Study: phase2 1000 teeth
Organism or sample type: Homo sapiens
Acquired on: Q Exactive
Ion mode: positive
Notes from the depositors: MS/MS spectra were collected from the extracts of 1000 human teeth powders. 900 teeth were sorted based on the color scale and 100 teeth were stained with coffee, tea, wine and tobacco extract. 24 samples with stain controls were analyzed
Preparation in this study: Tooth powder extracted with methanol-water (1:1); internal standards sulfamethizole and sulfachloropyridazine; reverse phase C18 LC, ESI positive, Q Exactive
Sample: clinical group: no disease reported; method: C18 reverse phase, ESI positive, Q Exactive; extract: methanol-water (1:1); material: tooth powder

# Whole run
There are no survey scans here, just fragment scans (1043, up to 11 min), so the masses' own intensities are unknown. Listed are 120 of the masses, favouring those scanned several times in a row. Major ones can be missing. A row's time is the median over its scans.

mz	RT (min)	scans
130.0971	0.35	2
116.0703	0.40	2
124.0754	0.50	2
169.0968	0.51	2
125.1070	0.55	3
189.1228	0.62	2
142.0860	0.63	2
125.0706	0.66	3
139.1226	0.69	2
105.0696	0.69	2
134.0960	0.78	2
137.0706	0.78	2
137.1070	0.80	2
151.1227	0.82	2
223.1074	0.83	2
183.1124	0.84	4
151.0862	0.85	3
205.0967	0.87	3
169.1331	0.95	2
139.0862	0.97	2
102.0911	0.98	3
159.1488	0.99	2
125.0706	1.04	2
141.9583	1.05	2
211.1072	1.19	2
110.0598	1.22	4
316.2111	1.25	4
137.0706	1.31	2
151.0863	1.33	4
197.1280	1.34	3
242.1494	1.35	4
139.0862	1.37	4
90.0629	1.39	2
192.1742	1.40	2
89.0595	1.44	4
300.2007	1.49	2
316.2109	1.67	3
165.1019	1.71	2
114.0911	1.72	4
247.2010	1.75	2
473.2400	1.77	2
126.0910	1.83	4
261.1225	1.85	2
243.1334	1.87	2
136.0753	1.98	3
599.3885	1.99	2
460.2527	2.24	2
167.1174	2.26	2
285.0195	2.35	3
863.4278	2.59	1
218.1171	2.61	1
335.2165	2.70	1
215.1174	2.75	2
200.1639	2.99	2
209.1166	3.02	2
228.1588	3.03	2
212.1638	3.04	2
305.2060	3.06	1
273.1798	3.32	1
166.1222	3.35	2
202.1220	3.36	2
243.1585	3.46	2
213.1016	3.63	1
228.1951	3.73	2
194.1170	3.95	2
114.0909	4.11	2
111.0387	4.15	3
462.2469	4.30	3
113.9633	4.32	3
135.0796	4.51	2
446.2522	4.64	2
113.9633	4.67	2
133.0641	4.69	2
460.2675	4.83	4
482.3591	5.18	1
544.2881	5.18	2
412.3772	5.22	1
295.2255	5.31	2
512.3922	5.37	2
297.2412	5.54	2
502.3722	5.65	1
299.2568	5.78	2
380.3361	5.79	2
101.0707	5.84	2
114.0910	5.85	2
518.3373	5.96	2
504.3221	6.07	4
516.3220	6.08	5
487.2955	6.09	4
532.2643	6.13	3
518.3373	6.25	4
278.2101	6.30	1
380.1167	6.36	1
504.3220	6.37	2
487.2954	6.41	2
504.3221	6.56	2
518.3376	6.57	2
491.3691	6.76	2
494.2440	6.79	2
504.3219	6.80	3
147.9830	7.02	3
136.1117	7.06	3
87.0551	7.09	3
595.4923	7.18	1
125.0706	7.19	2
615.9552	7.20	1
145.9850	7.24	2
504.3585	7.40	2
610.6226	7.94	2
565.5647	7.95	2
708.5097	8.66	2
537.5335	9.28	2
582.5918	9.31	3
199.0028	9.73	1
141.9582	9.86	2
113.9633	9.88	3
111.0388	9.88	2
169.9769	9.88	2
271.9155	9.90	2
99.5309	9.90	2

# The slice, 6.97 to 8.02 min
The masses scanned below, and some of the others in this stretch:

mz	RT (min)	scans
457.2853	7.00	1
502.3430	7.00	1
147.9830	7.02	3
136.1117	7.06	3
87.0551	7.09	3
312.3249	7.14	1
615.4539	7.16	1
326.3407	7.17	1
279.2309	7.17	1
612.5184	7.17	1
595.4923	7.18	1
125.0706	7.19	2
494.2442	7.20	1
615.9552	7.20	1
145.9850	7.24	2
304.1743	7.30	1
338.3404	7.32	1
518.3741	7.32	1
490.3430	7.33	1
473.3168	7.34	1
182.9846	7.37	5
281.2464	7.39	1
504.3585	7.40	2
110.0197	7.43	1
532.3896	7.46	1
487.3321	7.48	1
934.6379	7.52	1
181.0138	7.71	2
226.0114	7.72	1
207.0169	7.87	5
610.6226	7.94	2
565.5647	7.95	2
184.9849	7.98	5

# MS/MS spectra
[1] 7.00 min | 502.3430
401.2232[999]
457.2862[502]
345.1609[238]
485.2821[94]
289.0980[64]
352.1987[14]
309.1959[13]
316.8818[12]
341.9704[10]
Losses from the precursor: C2H7N to 457.2862. Tentative formulas, best first: C30H49NO3P+, score 0.18.

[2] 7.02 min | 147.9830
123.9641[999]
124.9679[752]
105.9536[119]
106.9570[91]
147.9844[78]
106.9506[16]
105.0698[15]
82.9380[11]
Reads as inorganic or metal-containing ion.

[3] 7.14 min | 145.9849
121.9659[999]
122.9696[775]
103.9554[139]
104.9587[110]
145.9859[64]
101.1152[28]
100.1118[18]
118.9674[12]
Reads as inorganic or metal-containing ion.

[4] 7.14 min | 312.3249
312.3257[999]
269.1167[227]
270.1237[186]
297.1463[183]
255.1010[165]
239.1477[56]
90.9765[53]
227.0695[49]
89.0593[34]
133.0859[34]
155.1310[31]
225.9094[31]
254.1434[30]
Tentative composition C20H42NO+. A better scan would help confirm this.

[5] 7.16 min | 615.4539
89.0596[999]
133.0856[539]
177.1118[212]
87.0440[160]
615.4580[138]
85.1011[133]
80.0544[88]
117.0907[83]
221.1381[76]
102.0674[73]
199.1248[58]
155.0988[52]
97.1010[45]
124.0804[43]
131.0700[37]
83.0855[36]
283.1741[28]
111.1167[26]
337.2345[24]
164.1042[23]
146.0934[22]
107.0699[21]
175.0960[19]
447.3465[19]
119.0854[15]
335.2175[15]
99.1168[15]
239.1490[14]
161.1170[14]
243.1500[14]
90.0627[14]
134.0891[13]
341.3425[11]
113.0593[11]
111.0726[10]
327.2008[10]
Tentative composition C36H64NaO6+. A better scan would help confirm this.
Fragment ions: 615.4580 = C36H64NaO6+ precursor; 117.0907 = C6H13O2+; 97.1010 = C7H13+; 87.0440 = C4H7O2+; 85.1011 = C6H13+

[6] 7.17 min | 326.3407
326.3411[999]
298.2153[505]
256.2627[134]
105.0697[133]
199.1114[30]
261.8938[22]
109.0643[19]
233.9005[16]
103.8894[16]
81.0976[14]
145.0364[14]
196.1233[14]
Ion formula C21H44NO+; adduct and structure open.

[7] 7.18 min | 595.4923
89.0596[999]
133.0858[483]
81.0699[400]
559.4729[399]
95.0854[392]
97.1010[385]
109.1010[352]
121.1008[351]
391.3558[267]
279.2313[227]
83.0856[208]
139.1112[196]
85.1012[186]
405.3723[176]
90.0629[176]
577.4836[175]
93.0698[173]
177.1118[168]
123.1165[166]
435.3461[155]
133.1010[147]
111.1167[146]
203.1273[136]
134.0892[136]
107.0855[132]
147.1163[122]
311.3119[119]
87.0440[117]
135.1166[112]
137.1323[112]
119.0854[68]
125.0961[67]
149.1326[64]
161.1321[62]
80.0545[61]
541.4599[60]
Ion C36H67O6+, likely [M+H]+ of C36H66O6; structure open. A better scan would help confirm this.
Fragment ions: 577.4836 = C36H65O5+ (H2O lost); 559.4729 = C36H63O4+ (2 H2O lost); 541.4599 = C36H61O3+ (3 H2O lost); 435.3461 = C27H47O4+; 405.3723 = C27H49O2+; 391.3558 = C26H47O2+; 279.2313 = C18H31O2+; 203.1273 = C10H19O4+; 161.1321 = C12H17+; 149.1326 = C11H17+; 147.1163 = C11H15+; 139.1112 = C9H15O+; 137.1323 = C10H17+; 135.1166 = C10H15+; 133.1010 = C10H13+; 125.0961 = C8H13O+; 123.1165 = C9H15+; 121.1008 = C9H13+; 119.0854 = C9H11+; 111.1167 = C8H15+; 109.1010 = C8H13+; 107.0855 = C8H11+; 97.1010 = C7H13+; 95.0854 = C7H11+; 93.0698 = C7H9+; 87.0440 = C4H7O2+; 85.1012 = C6H13+; 83.0856 = C6H11+; 81.0699 = C6H9+

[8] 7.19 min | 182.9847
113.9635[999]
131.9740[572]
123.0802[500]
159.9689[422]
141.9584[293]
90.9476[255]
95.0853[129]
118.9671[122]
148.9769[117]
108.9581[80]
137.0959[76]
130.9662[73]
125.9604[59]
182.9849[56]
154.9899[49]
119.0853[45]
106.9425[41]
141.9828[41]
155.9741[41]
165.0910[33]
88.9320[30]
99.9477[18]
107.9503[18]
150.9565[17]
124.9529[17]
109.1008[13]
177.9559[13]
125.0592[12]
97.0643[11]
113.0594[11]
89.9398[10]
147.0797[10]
Reads as inorganic or metal-containing ion.

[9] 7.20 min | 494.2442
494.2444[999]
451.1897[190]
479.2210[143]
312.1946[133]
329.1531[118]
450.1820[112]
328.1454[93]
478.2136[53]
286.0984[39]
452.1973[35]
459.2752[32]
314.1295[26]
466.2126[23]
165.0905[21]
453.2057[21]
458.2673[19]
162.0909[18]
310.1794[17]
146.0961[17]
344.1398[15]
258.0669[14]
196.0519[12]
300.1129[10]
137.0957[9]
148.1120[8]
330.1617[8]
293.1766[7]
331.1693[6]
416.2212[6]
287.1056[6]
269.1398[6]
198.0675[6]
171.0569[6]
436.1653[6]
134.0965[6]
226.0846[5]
Losses from the precursor: C2H4 to 466.2126, C3H6 to 452.1973. By mass alone: 146.0961 C10H12N+. Tentative formulas, best first: C30H37ClNO3+, score 0.10.

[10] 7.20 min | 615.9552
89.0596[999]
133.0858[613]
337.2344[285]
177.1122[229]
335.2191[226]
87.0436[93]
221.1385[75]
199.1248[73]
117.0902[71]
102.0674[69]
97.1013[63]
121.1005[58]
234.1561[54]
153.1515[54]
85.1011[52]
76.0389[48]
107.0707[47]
By mass alone: 133.0858 C6H13O3+, 121.1005 C9H13+, 97.1013 C7H13+, 89.0596 C4H9O2+, 87.0436 C4H7O2+, 85.1011 C6H13+.

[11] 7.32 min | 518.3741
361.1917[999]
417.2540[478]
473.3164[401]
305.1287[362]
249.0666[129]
Losses from the precursor: C2H7N to 473.3164. Tentative formulas, best first: C31H53NO3P+, score 0.24.

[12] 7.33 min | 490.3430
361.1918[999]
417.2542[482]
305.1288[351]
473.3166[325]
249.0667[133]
Tentative composition C29H49NO3P+. Likely class: Benzene and substituted derivatives.
Fragment ions: 473.3166 = C29H46O3P+ (NH3 lost); 417.2542 = C25H38O3P+ (C4H11N lost); 361.1918 = C21H30O3P+; 305.1288 = C17H22O3P+; 249.0667 = C13H14O3P+

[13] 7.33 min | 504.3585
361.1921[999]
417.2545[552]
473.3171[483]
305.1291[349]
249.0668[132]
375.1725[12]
Losses from the precursor: CH5N to 473.3171. Tentative formulas, best first: C30H51NO3P+, score 0.26.

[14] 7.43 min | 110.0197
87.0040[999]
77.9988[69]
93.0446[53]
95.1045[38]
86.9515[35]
Reads as inorganic or metal-containing ion. A better scan would help confirm this.

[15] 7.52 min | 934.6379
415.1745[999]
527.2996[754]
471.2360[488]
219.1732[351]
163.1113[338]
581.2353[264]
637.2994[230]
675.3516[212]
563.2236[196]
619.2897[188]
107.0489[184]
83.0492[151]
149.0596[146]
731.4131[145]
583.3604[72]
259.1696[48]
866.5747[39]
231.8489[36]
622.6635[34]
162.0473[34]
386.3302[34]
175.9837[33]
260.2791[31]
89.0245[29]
Likely CC(C)(C)c1cc(CCC(=O)OCC(CO)(COC(=O)CCc2cc(C(C)(C)C)c(O)c(C(C)(C)C)c2)COC(=O)CCc2cc(C(C)(C)C)c(O)c(C(C)(C)C)c2)cc(C(C)(C)C)c1O (C56H84O10, [M+NH4]+).
Fragment ions: 637.2994 = C36H45O10+; 583.3604 = C35H51O7+; 581.2353 = C32H37O10+; 527.2996 = C31H43O7+; 471.2360 = C27H35O7+; 415.1745 = C23H27O7+; 259.1696 = C17H23O2+; 219.1732 = C15H23O+ (*Cc1cc(C(C)(C)C)c(O)c(C(C)(C)C)c1); 163.1113 = C11H15O+; 149.0596 = C9H9O2+; 107.0489 = C7H7O+ hydroxybenzyl; 83.0492 = C5H7O+
Chance of each structure for C56H84O10 [M+NH4]+: CC(C)(C)c1cc(CCC(=O)OCC(CO)(COC(=O)CCc2cc(C(C)(C)C)c(O)c(C(C)(C)C)c2)COC(=O)CCc2cc(C(C)(C)C)c(O)c(C(C)(C)C)c2)cc(C(C)(C)C)c1O: 73%; not listed: 27%

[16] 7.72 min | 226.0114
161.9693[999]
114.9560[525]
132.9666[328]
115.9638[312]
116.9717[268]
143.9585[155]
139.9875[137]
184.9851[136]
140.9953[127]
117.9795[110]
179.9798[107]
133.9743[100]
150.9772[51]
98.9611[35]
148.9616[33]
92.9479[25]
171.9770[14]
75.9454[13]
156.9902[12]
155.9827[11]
Reads as inorganic or metal-containing ion.

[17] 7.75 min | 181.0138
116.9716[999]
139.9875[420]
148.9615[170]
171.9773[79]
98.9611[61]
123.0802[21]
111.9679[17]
Reads as inorganic or metal-containing ion.

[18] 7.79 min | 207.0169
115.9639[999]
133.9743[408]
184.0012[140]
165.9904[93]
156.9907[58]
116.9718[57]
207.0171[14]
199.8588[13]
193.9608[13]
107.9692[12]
Reads as inorganic or metal-containing ion. A better scan would help confirm this.

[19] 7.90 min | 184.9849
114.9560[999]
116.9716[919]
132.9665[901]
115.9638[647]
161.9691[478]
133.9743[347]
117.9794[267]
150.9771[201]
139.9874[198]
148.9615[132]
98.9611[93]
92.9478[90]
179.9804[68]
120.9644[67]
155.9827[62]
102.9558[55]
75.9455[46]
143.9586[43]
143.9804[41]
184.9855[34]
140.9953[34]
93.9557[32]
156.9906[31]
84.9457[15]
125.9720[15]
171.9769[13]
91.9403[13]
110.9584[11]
Reads as inorganic or metal-containing ion.

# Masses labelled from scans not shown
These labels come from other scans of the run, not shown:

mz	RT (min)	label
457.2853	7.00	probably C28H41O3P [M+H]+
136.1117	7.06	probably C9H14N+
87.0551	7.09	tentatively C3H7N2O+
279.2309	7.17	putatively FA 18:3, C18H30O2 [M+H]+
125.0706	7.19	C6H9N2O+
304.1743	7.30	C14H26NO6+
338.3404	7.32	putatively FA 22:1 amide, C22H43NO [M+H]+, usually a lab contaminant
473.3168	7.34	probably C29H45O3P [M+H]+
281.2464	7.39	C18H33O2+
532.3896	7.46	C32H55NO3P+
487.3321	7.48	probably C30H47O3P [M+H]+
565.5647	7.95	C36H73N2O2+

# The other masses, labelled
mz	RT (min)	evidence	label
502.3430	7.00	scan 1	unassigned
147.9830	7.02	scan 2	probably an inorganic or metal-containing ion
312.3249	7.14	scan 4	tentatively C20H42NO+
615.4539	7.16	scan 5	tentatively C36H64NaO6+
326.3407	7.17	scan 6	probably C21H44NO+
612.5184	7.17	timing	probably [M+NH4]+ of the molecule that gives 595.4923 (C36H66O6)
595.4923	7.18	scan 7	probably C36H66O6 [M+H]+
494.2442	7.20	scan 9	unassigned
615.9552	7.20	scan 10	unassigned
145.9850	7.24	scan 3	probably an inorganic or metal-containing ion
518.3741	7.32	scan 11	unassigned
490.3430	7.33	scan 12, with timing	probably [M+NH4]+ of the molecule that gives 473.3168 (C29H45O3P)
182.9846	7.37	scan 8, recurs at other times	probably an inorganic or metal-containing ion (perhaps background, or a peak's tail)
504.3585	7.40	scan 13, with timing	probably [M+NH4]+ of the molecule that gives 487.3321 (C30H47O3P)
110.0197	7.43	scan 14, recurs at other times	probably an inorganic or metal-containing ion (perhaps background, or a peak's tail)
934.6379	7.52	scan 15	likely CC(C)(C)c1cc(CCC(=O)OCC(CO)(COC(=O)CCc2cc(C(C)(C)C)c(O)c(C(C)(C)C)c2)COC(=O)CCc2cc(C(C)(C)C)c(O)c(C(C)(C)C)c2)cc(C(C)(C)C)c1O, C56H84O10 [M+NH4]+, usually a lab contaminant
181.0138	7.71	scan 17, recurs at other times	probably an inorganic or metal-containing ion (perhaps background, or a peak's tail)
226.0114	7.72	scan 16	probably an inorganic or metal-containing ion
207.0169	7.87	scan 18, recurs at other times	probably an inorganic or metal-containing ion (perhaps background, or a peak's tail)
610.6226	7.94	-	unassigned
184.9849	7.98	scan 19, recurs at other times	probably an inorganic or metal-containing ion (perhaps background, or a peak's tail)

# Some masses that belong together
- At 7.18 min, 2 masses probably come from one molecule, C36H66O6: 595.4923 [M+H]+ and 612.5184 [M+NH4]+.
- At 7.34 min, 2 masses probably come from one molecule, C29H45O3P: 473.3168 [M+H]+ and 490.3430 [M+NH4]+.
- At 7.48 min, 2 masses probably come from one molecule, C30H47O3P: 487.3321 [M+H]+ and 504.3585 [M+NH4]+.